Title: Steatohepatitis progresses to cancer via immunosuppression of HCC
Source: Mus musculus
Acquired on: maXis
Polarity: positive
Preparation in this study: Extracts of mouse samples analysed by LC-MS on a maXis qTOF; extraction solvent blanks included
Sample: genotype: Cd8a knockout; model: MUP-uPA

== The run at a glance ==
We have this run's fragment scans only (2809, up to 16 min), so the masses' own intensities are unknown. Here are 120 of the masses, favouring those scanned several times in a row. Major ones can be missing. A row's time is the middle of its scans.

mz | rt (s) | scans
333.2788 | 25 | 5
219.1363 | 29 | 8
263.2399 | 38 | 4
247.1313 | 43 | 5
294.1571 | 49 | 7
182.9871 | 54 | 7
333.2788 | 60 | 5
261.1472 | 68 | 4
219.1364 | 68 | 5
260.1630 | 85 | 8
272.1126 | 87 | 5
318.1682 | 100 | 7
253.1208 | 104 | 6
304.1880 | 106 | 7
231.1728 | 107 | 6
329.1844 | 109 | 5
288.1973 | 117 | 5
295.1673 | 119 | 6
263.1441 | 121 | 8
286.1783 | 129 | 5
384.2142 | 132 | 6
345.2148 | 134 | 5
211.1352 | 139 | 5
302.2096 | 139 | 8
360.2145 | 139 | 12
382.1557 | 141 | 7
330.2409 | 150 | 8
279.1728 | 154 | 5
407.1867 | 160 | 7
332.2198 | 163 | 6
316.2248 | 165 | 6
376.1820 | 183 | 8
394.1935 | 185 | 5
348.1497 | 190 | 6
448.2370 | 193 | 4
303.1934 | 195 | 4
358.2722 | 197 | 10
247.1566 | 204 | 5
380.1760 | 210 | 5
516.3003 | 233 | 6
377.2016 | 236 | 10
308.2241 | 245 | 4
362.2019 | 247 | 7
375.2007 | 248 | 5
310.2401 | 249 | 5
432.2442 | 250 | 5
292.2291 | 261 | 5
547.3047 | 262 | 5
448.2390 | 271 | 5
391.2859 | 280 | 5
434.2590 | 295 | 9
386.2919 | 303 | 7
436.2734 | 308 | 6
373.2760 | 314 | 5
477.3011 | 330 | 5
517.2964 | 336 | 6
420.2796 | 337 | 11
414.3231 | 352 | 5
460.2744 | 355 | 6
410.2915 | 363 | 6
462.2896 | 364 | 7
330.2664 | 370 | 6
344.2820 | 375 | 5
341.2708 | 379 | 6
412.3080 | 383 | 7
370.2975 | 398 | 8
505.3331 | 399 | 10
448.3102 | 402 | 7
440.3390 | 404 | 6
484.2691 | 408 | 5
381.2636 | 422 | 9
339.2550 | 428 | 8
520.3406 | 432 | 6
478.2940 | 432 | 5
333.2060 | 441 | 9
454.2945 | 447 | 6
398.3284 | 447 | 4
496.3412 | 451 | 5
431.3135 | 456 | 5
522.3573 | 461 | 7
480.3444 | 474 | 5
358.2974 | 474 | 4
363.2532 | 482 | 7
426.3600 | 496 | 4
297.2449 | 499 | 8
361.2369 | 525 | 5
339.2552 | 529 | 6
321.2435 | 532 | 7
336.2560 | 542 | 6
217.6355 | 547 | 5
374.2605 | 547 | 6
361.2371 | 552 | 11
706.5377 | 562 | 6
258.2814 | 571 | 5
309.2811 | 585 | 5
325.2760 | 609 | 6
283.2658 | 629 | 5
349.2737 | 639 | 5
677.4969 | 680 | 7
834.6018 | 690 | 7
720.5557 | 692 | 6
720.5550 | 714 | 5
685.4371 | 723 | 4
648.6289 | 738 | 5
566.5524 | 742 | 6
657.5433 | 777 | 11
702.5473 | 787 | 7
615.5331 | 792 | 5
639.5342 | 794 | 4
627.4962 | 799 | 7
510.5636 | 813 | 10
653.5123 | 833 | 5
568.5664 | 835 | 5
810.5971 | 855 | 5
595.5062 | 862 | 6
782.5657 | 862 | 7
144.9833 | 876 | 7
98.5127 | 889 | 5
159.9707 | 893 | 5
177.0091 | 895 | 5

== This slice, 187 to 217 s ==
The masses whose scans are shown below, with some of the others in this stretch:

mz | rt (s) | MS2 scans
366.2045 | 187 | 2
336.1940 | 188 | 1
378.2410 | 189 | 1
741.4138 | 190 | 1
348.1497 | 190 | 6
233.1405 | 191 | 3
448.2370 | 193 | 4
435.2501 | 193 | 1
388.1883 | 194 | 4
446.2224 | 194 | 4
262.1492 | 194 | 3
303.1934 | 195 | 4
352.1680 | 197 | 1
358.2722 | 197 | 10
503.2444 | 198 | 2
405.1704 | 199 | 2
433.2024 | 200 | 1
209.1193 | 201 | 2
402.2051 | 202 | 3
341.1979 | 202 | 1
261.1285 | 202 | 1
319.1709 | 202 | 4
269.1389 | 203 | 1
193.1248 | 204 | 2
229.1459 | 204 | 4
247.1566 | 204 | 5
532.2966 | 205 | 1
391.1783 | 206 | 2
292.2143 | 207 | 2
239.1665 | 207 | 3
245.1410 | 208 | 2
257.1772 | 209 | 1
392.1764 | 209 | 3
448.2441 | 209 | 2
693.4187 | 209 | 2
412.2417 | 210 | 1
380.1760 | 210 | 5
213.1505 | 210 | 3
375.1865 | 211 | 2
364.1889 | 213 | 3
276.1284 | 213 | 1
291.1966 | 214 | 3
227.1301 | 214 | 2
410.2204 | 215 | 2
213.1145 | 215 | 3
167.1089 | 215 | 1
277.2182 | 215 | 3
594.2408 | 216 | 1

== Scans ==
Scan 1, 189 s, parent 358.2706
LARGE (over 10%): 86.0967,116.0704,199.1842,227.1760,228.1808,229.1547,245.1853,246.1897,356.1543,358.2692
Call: Tentative composition C18H36N3O4+. A better scan would help confirm this. Confidence 0.82.
Peaks: m/z 86.0967 C5H12N+ | m/z 116.0704 C5H10NO2+ | m/z 227.1760 C12H23N2O2+ | m/z 229.1547 C11H21N2O3+ | m/z 245.1853 C12H25N2O3+ | m/z 246.1897 C16H24NO+ | m/z 358.2692 precursor
Chance of each structure for C18H35N3O4 [M+H]+: 16% Leu-leu-leu, CC(C)CC(N)C(=O)NC(CC(C)C)C(=O)NC(CC(C)C)C(=O)O | 6% Ile-Ile-Ile, CCC(C)C(N)C(=O)NC(C(=O)NC(C(=O)O)C(C)CC)C(C)CC | 4% Leucyl-leucyl-norleucine, CCCCC(NC(=O)C(CC(C)C)NC(=O)C(N)CC(C)C)C(=O)O | 4% Leu-Ile-Leu, CCC(C)C(NC(=O)C(N)CC(C)C)C(=O)NC(CC(C)C)C(=O)O | 4% Leu-Ile-Ile, CCC(C)C(NC(=O)C(NC(=O)C(N)CC(C)C)C(C)CC)C(=O)O | 66% none of these

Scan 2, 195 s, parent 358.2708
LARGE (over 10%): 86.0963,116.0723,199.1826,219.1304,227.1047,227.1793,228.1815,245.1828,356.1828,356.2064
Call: Tentative composition C18H36N3O4+. Confidence 0.80.
Peaks: m/z 86.0963 C5H12N+ | m/z 116.0723 C5H10NO2+ | m/z 199.1826 C11H23N2O+
Chance of each structure for C18H35N3O4 [M+H]+: 15% Ile-Ile-Ile, CCC(C)C(N)C(=O)NC(C(=O)NC(C(=O)O)C(C)CC)C(C)CC | 10% Leu-leu-leu, CC(C)CC(N)C(=O)NC(CC(C)C)C(=O)NC(CC(C)C)C(=O)O | 5% Leu-Ile-Ile, CCC(C)C(NC(=O)C(NC(=O)C(N)CC(C)C)C(C)CC)C(=O)O | 5% Ile-Leu-Leu, CCC(C)C(N)C(=O)NC(CC(C)C)C(=O)NC(CC(C)C)C(=O)O | 5% Leu-Leu-Ile, CCC(C)C(NC(=O)C(CC(C)C)NC(=O)C(N)CC(C)C)C(=O)O | 60% none of these

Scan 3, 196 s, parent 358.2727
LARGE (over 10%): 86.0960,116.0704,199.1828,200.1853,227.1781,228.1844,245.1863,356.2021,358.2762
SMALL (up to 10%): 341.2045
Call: Ion C18H36N3O4+, likely [M+H]+ of C18H35N3O4; structure open. A better scan would help confirm this. Confidence 0.93.
Peaks: m/z 86.0960 C5H12N+ | m/z 116.0704 C5H10NO2+ | m/z 199.1828 C11H23N2O+ | m/z 227.1781 C12H23N2O2+ | m/z 245.1863 C12H25N2O3+ | m/z 358.2762 precursor

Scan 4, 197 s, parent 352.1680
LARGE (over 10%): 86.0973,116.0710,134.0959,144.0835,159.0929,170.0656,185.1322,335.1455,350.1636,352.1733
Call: Tentatively Trp-Phe, NC(Cc1c[nH]c2ccccc12)C(=O)NC(Cc1ccccc1)C(=O)O or a related isomer (C20H21N3O3, [M+H]+). Confidence 0.58.
Peaks: m/z 86.0973 C5H12N+ | m/z 116.0710 C5H10NO2+ | m/z 134.0959 C9H12N+ | m/z 144.0835 C10H10N+ | m/z 159.0929 C10H11N2+ | m/z 185.1322 C14H17+
Chance of each structure for C20H21N3O3 [M+H]+: 35% Trp-Phe, NC(Cc1c[nH]c2ccccc12)C(=O)NC(Cc1ccccc1)C(=O)O | 65% none of these

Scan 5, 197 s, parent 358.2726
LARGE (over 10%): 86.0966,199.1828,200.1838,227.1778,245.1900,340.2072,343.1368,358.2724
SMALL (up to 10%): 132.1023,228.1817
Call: Ion C18H36N3O4+, likely [M+H]+ of C18H35N3O4; structure open. Confidence 0.94.
Peaks: m/z 86.0966 C5H12N+ | m/z 132.1023 C6H14NO2+ | m/z 199.1828 C11H23N2O+ | m/z 227.1778 C12H23N2O2+ | m/z 358.2724 precursor
Chance of each structure for C18H35N3O4 [M+H]+: 14% Leu-leu-leu, CC(C)CC(N)C(=O)NC(CC(C)C)C(=O)NC(CC(C)C)C(=O)O | 4% Ile-Ile-Ile, CCC(C)C(N)C(=O)NC(C(=O)NC(C(=O)O)C(C)CC)C(C)CC | 3% Ile-Leu-Leu, CCC(C)C(N)C(=O)NC(CC(C)C)C(=O)NC(CC(C)C)C(=O)O | 3% Leu-Ile-Leu, CCC(C)C(NC(=O)C(N)CC(C)C)C(=O)NC(CC(C)C)C(=O)O | 76% none of these

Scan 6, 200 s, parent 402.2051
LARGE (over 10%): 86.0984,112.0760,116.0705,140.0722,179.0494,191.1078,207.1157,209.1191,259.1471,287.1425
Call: Ion C21H28N3O5+, likely [M+H]+ of C21H27N3O5; structure open. A better scan would help confirm this. Confidence 0.74.
Peaks: m/z 86.0984 C5H12N+ | m/z 112.0760 C6H10NO+ | m/z 116.0705 C5H10NO2+ | m/z 140.0722 C7H10NO2+ | m/z 179.0494 C13H7O+ | m/z 191.1078 C12H15O2+ | m/z 207.1157 C11H15N2O2+ | m/z 209.1191 C12H17O3+ | m/z 287.1425 C16H19N2O3+

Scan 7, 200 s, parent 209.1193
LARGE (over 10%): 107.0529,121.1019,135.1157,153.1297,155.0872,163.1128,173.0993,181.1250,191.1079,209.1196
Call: Tentative composition C12H17O3+. A better scan would help confirm this. Confidence 0.70.
Peaks: m/z 121.1019 C9H13+ loss of C3H4O3 | m/z 153.1297 C10H17O+ loss of C2O2 | m/z 155.0872 C12H11+ loss of 3 H2O | m/z 163.1128 C11H15O+ loss of CH2O2 | m/z 173.0993 C12H13O+ loss of 2 H2O | m/z 181.1250 C11H17O2+ loss of CO | m/z 191.1079 C12H15O2+ loss of H2O | m/z 209.1196 precursor

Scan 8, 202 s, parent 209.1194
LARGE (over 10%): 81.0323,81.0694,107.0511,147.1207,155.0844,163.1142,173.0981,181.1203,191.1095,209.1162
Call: Tentative composition C12H17O3+. Confidence 0.73.
Peaks: m/z 81.0323 C5H5O+ | m/z 81.0694 C6H9+ | m/z 107.0511 C7H7O+ | m/z 163.1142 C11H15O+ loss of CH2O2 | m/z 173.0981 C12H13O+ loss of 2 H2O | m/z 191.1095 C12H15O2+ loss of H2O | m/z 209.1162 precursor

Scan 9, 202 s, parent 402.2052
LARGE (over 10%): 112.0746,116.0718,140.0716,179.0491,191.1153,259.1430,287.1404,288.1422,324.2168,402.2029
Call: Ion C21H28N3O5+, likely [M+H]+ of C21H27N3O5; structure open. A better scan would help confirm this. Confidence 0.75.
Peaks: m/z 112.0746 C6H10NO+ | m/z 116.0718 C5H10NO2+ | m/z 140.0716 C7H10NO2+ | m/z 287.1404 C16H19N2O3+ | m/z 402.2029 precursor

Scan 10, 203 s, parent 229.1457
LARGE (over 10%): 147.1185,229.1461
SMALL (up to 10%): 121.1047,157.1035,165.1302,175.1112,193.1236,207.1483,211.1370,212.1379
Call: Tentatively the lipid FA 12:2;O2 (C12H20O4, [M+H]+). A better scan would help confirm this. Confidence 0.55.
Peaks: m/z 147.1185 C11H15+ | m/z 157.1035 C12H13+ | m/z 165.1302 C11H17O+ loss of CH2O2 + H2O | m/z 175.1112 C12H15O+ loss of 3 H2O | m/z 193.1236 C12H17O2+ loss of 2 H2O | m/z 229.1461 precursor

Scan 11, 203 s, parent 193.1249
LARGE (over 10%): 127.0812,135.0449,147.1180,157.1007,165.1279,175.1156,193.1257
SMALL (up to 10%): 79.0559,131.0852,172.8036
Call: Tentative composition C12H17O2+. Confidence 0.61.
Peaks: m/z 79.0559 C6H7+ | m/z 131.0852 C10H11+ loss of C2H6O2 | m/z 135.0449 C8H7O2+ loss of C4H10 | m/z 147.1180 C11H15+ loss of CH2O2 | m/z 157.1007 C12H13+ loss of 2 H2O | m/z 165.1279 C11H17O+ loss of CO | m/z 193.1257 precursor

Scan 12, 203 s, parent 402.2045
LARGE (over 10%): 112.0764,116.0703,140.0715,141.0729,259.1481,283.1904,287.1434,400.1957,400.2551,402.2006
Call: Ion C21H28N3O5+, likely [M+H]+ of C21H27N3O5; structure open. A better scan would help confirm this. Confidence 0.75.
Peaks: m/z 112.0764 C6H10NO+ | m/z 116.0703 C5H10NO2+ | m/z 140.0715 C7H10NO2+

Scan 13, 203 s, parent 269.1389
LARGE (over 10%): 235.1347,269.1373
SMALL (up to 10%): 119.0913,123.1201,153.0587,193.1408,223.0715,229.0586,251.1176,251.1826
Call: Composition C12H22NaO5+; not identified further. This ion alone may not settle the call.

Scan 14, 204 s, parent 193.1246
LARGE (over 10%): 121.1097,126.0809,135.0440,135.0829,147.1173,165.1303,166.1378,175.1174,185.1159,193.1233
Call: Tentative composition C12H17O2+. A better scan would help confirm this.

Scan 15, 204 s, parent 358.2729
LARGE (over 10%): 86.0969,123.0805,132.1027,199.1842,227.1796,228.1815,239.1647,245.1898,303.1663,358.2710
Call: Ion C18H36N3O4+, likely [M+H]+ of C18H35N3O4; structure open. A better scan would help confirm this. Confidence 0.87.
Peaks: m/z 86.0969 C5H12N+ | m/z 123.0805 C8H11O+ | m/z 132.1027 C6H14NO2+ | m/z 227.1796 C17H23+ | m/z 239.1647 C14H23O3+ | m/z 358.2710 precursor

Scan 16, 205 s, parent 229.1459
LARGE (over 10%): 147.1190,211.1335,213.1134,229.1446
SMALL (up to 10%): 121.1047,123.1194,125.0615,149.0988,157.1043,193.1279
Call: Tentatively the lipid FA 12:2;O2 (C12H20O4, [M+H]+). A better scan would help confirm this. Confidence 0.58.
Peaks: m/z 123.1194 C9H15+ | m/z 125.0615 C7H9O2+ | m/z 147.1190 C11H15+ | m/z 149.0988 C10H13O+ | m/z 211.1335 C12H19O3+ loss of H2O | m/z 213.1134 C11H17O4+ loss of CH4 | m/z 229.1446 precursor

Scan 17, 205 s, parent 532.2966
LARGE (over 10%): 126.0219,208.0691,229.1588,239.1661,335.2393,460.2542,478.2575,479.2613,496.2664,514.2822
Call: Tentative composition C26H46NO8S+. Confidence 0.61.
Peaks: m/z 126.0219 C2H8NO3S+ | m/z 229.1588 C16H21O+ | m/z 239.1661 C14H23O3+ | m/z 460.2542 C26H38NO4S+ | m/z 514.2822 C26H44NO7S+ loss of H2O
Chance of each structure for C26H45NO8S [M+H]+: 15% CC(CCC(=O)NCCS(=O)(=O)O)C1CCC2C3C(O)CC4C(O)C(O)CCC4(C)C3CC(O)C12C | 9% CC(CCC(=O)NCCS(=O)(=O)O)C1CCC2(O)C3C(O)CC4CC(O)CC(O)C4(C)C3CCC12C | 8% CCC12CCC(O)CC1C(O)C(O)C1C3CCC(C(C)CCC(=O)NCCS(=O)(=O)O)C3C(O)CC12 | 68% none of these

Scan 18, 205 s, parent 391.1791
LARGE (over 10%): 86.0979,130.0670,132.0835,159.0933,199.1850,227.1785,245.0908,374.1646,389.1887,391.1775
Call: Tentative composition C22H23N4O3+. A better scan would help confirm this.

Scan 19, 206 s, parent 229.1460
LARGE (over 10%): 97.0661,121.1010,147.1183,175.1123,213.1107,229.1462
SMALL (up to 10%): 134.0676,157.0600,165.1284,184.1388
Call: Tentative composition C12H21O4+. A better scan would help confirm this.

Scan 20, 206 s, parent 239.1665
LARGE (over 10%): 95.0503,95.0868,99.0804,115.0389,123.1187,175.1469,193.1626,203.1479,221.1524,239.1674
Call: Tentative composition C14H23O3+. Confidence 0.83.
Peaks: m/z 95.0503 C6H7O+ | m/z 95.0868 C7H11+ | m/z 99.0804 C6H11O+ | m/z 115.0389 C5H7O3+ | m/z 123.1187 C9H15+ | m/z 221.1524 C14H21O2+ loss of H2O | m/z 239.1674 precursor
Chance of each structure for C14H22O3 [M+H]+: 22% 3,4-Dimethyl-5-pentyl-2-furanpropanoic acid, CCCCCc1oc(CCC(=O)O)c(C)c1C | 78% none of these

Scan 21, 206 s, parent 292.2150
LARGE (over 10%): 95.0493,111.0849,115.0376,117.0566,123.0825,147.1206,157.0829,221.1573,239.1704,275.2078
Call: Tentative composition C14H30NO5+. A better scan would help confirm this.

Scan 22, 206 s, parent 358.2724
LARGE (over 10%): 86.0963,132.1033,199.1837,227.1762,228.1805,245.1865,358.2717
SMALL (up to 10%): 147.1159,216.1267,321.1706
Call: Ion C18H36N3O4+, likely [M+H]+ of C18H35N3O4; structure open. Confidence 0.94.
Peaks: m/z 86.0963 C5H12N+ | m/z 132.1033 C6H14NO2+ | m/z 147.1159 C11H15+ | m/z 199.1837 C11H23N2O+ | m/z 216.1267 C10H18NO4+ | m/z 227.1762 C12H23N2O2+ | m/z 245.1865 C12H25N2O3+ | m/z 358.2717 precursor
Chance of each structure for C18H35N3O4 [M+H]+: 14% Leu-leu-leu, CC(C)CC(N)C(=O)NC(CC(C)C)C(=O)NC(CC(C)C)C(=O)O | 4% Ile-Ile-Ile, CCC(C)C(N)C(=O)NC(C(=O)NC(C(=O)O)C(C)CC)C(C)CC | 3% Ile-Leu-Leu, CCC(C)C(N)C(=O)NC(CC(C)C)C(=O)NC(CC(C)C)C(=O)O | 3% Leu-Ile-Leu, CCC(C)C(NC(=O)C(N)CC(C)C)C(=O)NC(CC(C)C)C(=O)O | 76% none of these

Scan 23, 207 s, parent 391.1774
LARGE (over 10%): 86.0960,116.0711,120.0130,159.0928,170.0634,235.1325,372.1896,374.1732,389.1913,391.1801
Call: Tentative composition C22H23N4O3+. A better scan would help confirm this.

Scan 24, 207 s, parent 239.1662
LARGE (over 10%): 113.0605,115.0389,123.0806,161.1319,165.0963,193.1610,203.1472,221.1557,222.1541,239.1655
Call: Tentative composition C14H23O3+. Confidence 0.73.
Peaks: m/z 113.0605 C6H9O2+ | m/z 115.0389 C5H7O3+ | m/z 123.0806 C8H11O+ | m/z 161.1319 C12H17+ loss of C2H6O3 | m/z 193.1610 C13H21O+ loss of CH2O2 | m/z 221.1557 C14H21O2+ loss of H2O | m/z 239.1655 precursor

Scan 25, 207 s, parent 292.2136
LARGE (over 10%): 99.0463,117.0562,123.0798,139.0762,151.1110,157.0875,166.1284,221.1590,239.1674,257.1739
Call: Tentative composition C14H30NO5+. Confidence 0.57.
Peaks: m/z 99.0463 C5H7O2+ | m/z 117.0562 C5H9O3+ | m/z 123.0798 C8H11O+ | m/z 139.0762 C8H11O2+ | m/z 151.1110 C10H15O+ | m/z 157.0875 C8H13O3+ | m/z 239.1674 C14H23O3+ loss of 2 H2O + NH3 | m/z 257.1739 C14H25O4+ loss of H2O + NH3

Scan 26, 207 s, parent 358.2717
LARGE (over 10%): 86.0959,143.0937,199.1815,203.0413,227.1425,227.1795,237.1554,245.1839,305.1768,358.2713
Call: Tentative composition C18H36N3O4+. A better scan would help confirm this. Confidence 0.80.
Peaks: m/z 86.0959 C5H12N+ | m/z 199.1815 C11H23N2O+ | m/z 227.1425 C11H19N2O3+ | m/z 358.2713 precursor
Chance of each structure for C18H35N3O4 [M+H]+: 10% Leu-leu-leu, CC(C)CC(N)C(=O)NC(CC(C)C)C(=O)NC(CC(C)C)C(=O)O | 6% Ile-Ile-Ile, CCC(C)C(N)C(=O)NC(C(=O)NC(C(=O)O)C(C)CC)C(C)CC | 6% Leu-Ile-Leu, CCC(C)C(NC(=O)C(N)CC(C)C)C(=O)NC(CC(C)C)C(=O)O | 5% Leu-Ile-Ile, CCC(C)C(NC(=O)C(NC(=O)C(N)CC(C)C)C(C)CC)C(=O)O | 5% Ile-Leu-Leu, CCC(C)C(N)C(=O)NC(CC(C)C)C(=O)NC(CC(C)C)C(=O)O | 68% none of these

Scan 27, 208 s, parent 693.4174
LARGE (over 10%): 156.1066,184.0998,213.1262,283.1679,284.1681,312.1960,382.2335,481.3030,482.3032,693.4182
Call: Tentative composition C34H57N6O9+. Confidence 0.74.
Peaks: m/z 184.0998 C9H14NO3+ | m/z 213.1262 C10H17N2O3+ | m/z 284.1681 C18H22NO2+ | m/z 693.4182 precursor
Chance of each structure for C34H56N6O9 [M+H]+: 18% CC(O)CC(=O)N1CCCC1C(=O)NC(C(=O)NC(C(=O)NC(C(=O)N1CCCC1C(=O)N1CCCC1C(=O)O)C(C)C)C(C)C)C(C)C (in silico) | 82% none of these

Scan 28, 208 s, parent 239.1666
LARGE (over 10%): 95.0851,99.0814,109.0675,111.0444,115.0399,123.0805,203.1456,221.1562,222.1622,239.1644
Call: Tentative composition C14H23O3+. Confidence 0.61.
Peaks: m/z 95.0851 C7H11+ | m/z 99.0814 C6H11O+ | m/z 111.0444 C6H7O2+ | m/z 115.0399 C5H7O3+ | m/z 123.0805 C8H11O+ | m/z 203.1456 C14H19O+ loss of 2 H2O | m/z 221.1562 C14H21O2+ loss of H2O | m/z 239.1644 precursor

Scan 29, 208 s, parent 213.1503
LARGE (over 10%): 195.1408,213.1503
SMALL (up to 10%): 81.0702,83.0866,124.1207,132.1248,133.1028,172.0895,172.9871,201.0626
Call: Composition C12H21O3+; not identified further. A better scan would help confirm this.

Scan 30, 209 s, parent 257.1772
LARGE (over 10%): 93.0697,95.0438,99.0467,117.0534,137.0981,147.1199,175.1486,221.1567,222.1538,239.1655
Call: Tentative composition C14H25O4+. This ion alone may not settle the call. Much of the strong signal is not assigned to this ion.

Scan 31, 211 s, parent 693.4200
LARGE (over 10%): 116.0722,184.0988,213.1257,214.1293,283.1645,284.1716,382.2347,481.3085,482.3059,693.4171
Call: Tentative composition C34H57N6O9+. A better scan would help confirm this. Confidence 0.72.
Peaks: m/z 116.0722 C5H10NO2+ | m/z 184.0988 C9H14NO3+ | m/z 213.1257 C10H17N2O3+ | m/z 693.4171 precursor
Chance of each structure for C34H56N6O9 [M+H]+: 11% CC(O)CC(=O)N1CCCC1C(=O)NC(C(=O)NC(C(=O)NC(C(=O)N1CCCC1C(=O)N1CCCC1C(=O)O)C(C)C)C(C)C)C(C)C (in silico) | 89% none of these

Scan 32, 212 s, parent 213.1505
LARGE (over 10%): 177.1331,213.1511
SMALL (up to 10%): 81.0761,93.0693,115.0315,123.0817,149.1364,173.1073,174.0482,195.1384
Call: Tentative composition C12H21O3+. A better scan would help confirm this.

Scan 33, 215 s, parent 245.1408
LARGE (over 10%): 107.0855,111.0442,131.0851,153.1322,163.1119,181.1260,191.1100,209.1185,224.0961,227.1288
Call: Tentative composition C12H21O5+. This ion alone may not settle the call. Confidence 0.64.
Peaks: m/z 107.0855 C8H11+ | m/z 111.0442 C6H7O2+ | m/z 131.0851 C10H11+ | m/z 163.1119 C11H15O+ | m/z 191.1100 C12H15O2+ loss of 3 H2O | m/z 209.1185 C12H17O3+ loss of 2 H2O | m/z 227.1288 C12H19O4+ loss of H2O

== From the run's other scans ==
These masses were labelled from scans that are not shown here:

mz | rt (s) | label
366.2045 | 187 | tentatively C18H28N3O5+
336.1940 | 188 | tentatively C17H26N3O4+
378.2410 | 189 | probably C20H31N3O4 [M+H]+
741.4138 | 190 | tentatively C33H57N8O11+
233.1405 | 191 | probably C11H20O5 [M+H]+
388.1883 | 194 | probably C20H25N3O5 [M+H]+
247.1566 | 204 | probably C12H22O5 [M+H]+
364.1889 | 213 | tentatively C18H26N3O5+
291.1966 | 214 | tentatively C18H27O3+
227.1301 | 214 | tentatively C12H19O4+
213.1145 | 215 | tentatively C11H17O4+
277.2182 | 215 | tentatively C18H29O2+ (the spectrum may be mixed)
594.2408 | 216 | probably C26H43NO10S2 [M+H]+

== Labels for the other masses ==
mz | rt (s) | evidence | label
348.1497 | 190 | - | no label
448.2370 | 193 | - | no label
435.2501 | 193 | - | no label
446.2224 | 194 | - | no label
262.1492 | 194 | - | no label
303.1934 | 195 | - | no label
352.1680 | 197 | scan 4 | tentatively Trp-Phe or an isomer, C20H21N3O3 [M+H]+
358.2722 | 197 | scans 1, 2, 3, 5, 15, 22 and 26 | probably C18H35N3O4 [M+H]+
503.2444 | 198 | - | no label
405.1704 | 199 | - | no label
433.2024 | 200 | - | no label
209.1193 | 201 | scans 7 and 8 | tentatively C12H17O3+
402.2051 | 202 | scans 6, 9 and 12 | probably C21H27N3O5 [M+H]+
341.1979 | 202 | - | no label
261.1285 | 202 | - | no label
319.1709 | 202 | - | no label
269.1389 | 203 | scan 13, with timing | probably [M+Na]+ of the molecule that gives 247.1566 (C12H22O5)
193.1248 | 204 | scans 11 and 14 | tentatively C12H17O2+
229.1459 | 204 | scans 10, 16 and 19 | tentatively FA 12:2;O2, C12H20O4 [M+H]+
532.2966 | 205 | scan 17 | tentatively C26H46NO8S+
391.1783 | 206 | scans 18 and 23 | tentatively C22H23N4O3+
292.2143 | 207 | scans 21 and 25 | tentatively C14H30NO5+
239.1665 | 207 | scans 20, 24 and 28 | tentatively C14H23O3+
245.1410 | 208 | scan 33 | tentatively C12H21O5+
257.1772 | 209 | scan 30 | tentatively C14H25O4+ (the spectrum may be mixed)
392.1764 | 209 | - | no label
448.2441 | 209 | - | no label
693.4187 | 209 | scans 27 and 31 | tentatively C34H57N6O9+
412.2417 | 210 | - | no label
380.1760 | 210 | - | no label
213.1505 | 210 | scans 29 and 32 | probably C12H21O3+
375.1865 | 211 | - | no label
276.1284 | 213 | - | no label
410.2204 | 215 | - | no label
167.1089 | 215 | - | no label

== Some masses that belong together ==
- At 204 s, 2 masses probably come from one molecule, C12H22O5: 247.1566 [M+H]+ and 269.1389 [M+Na]+.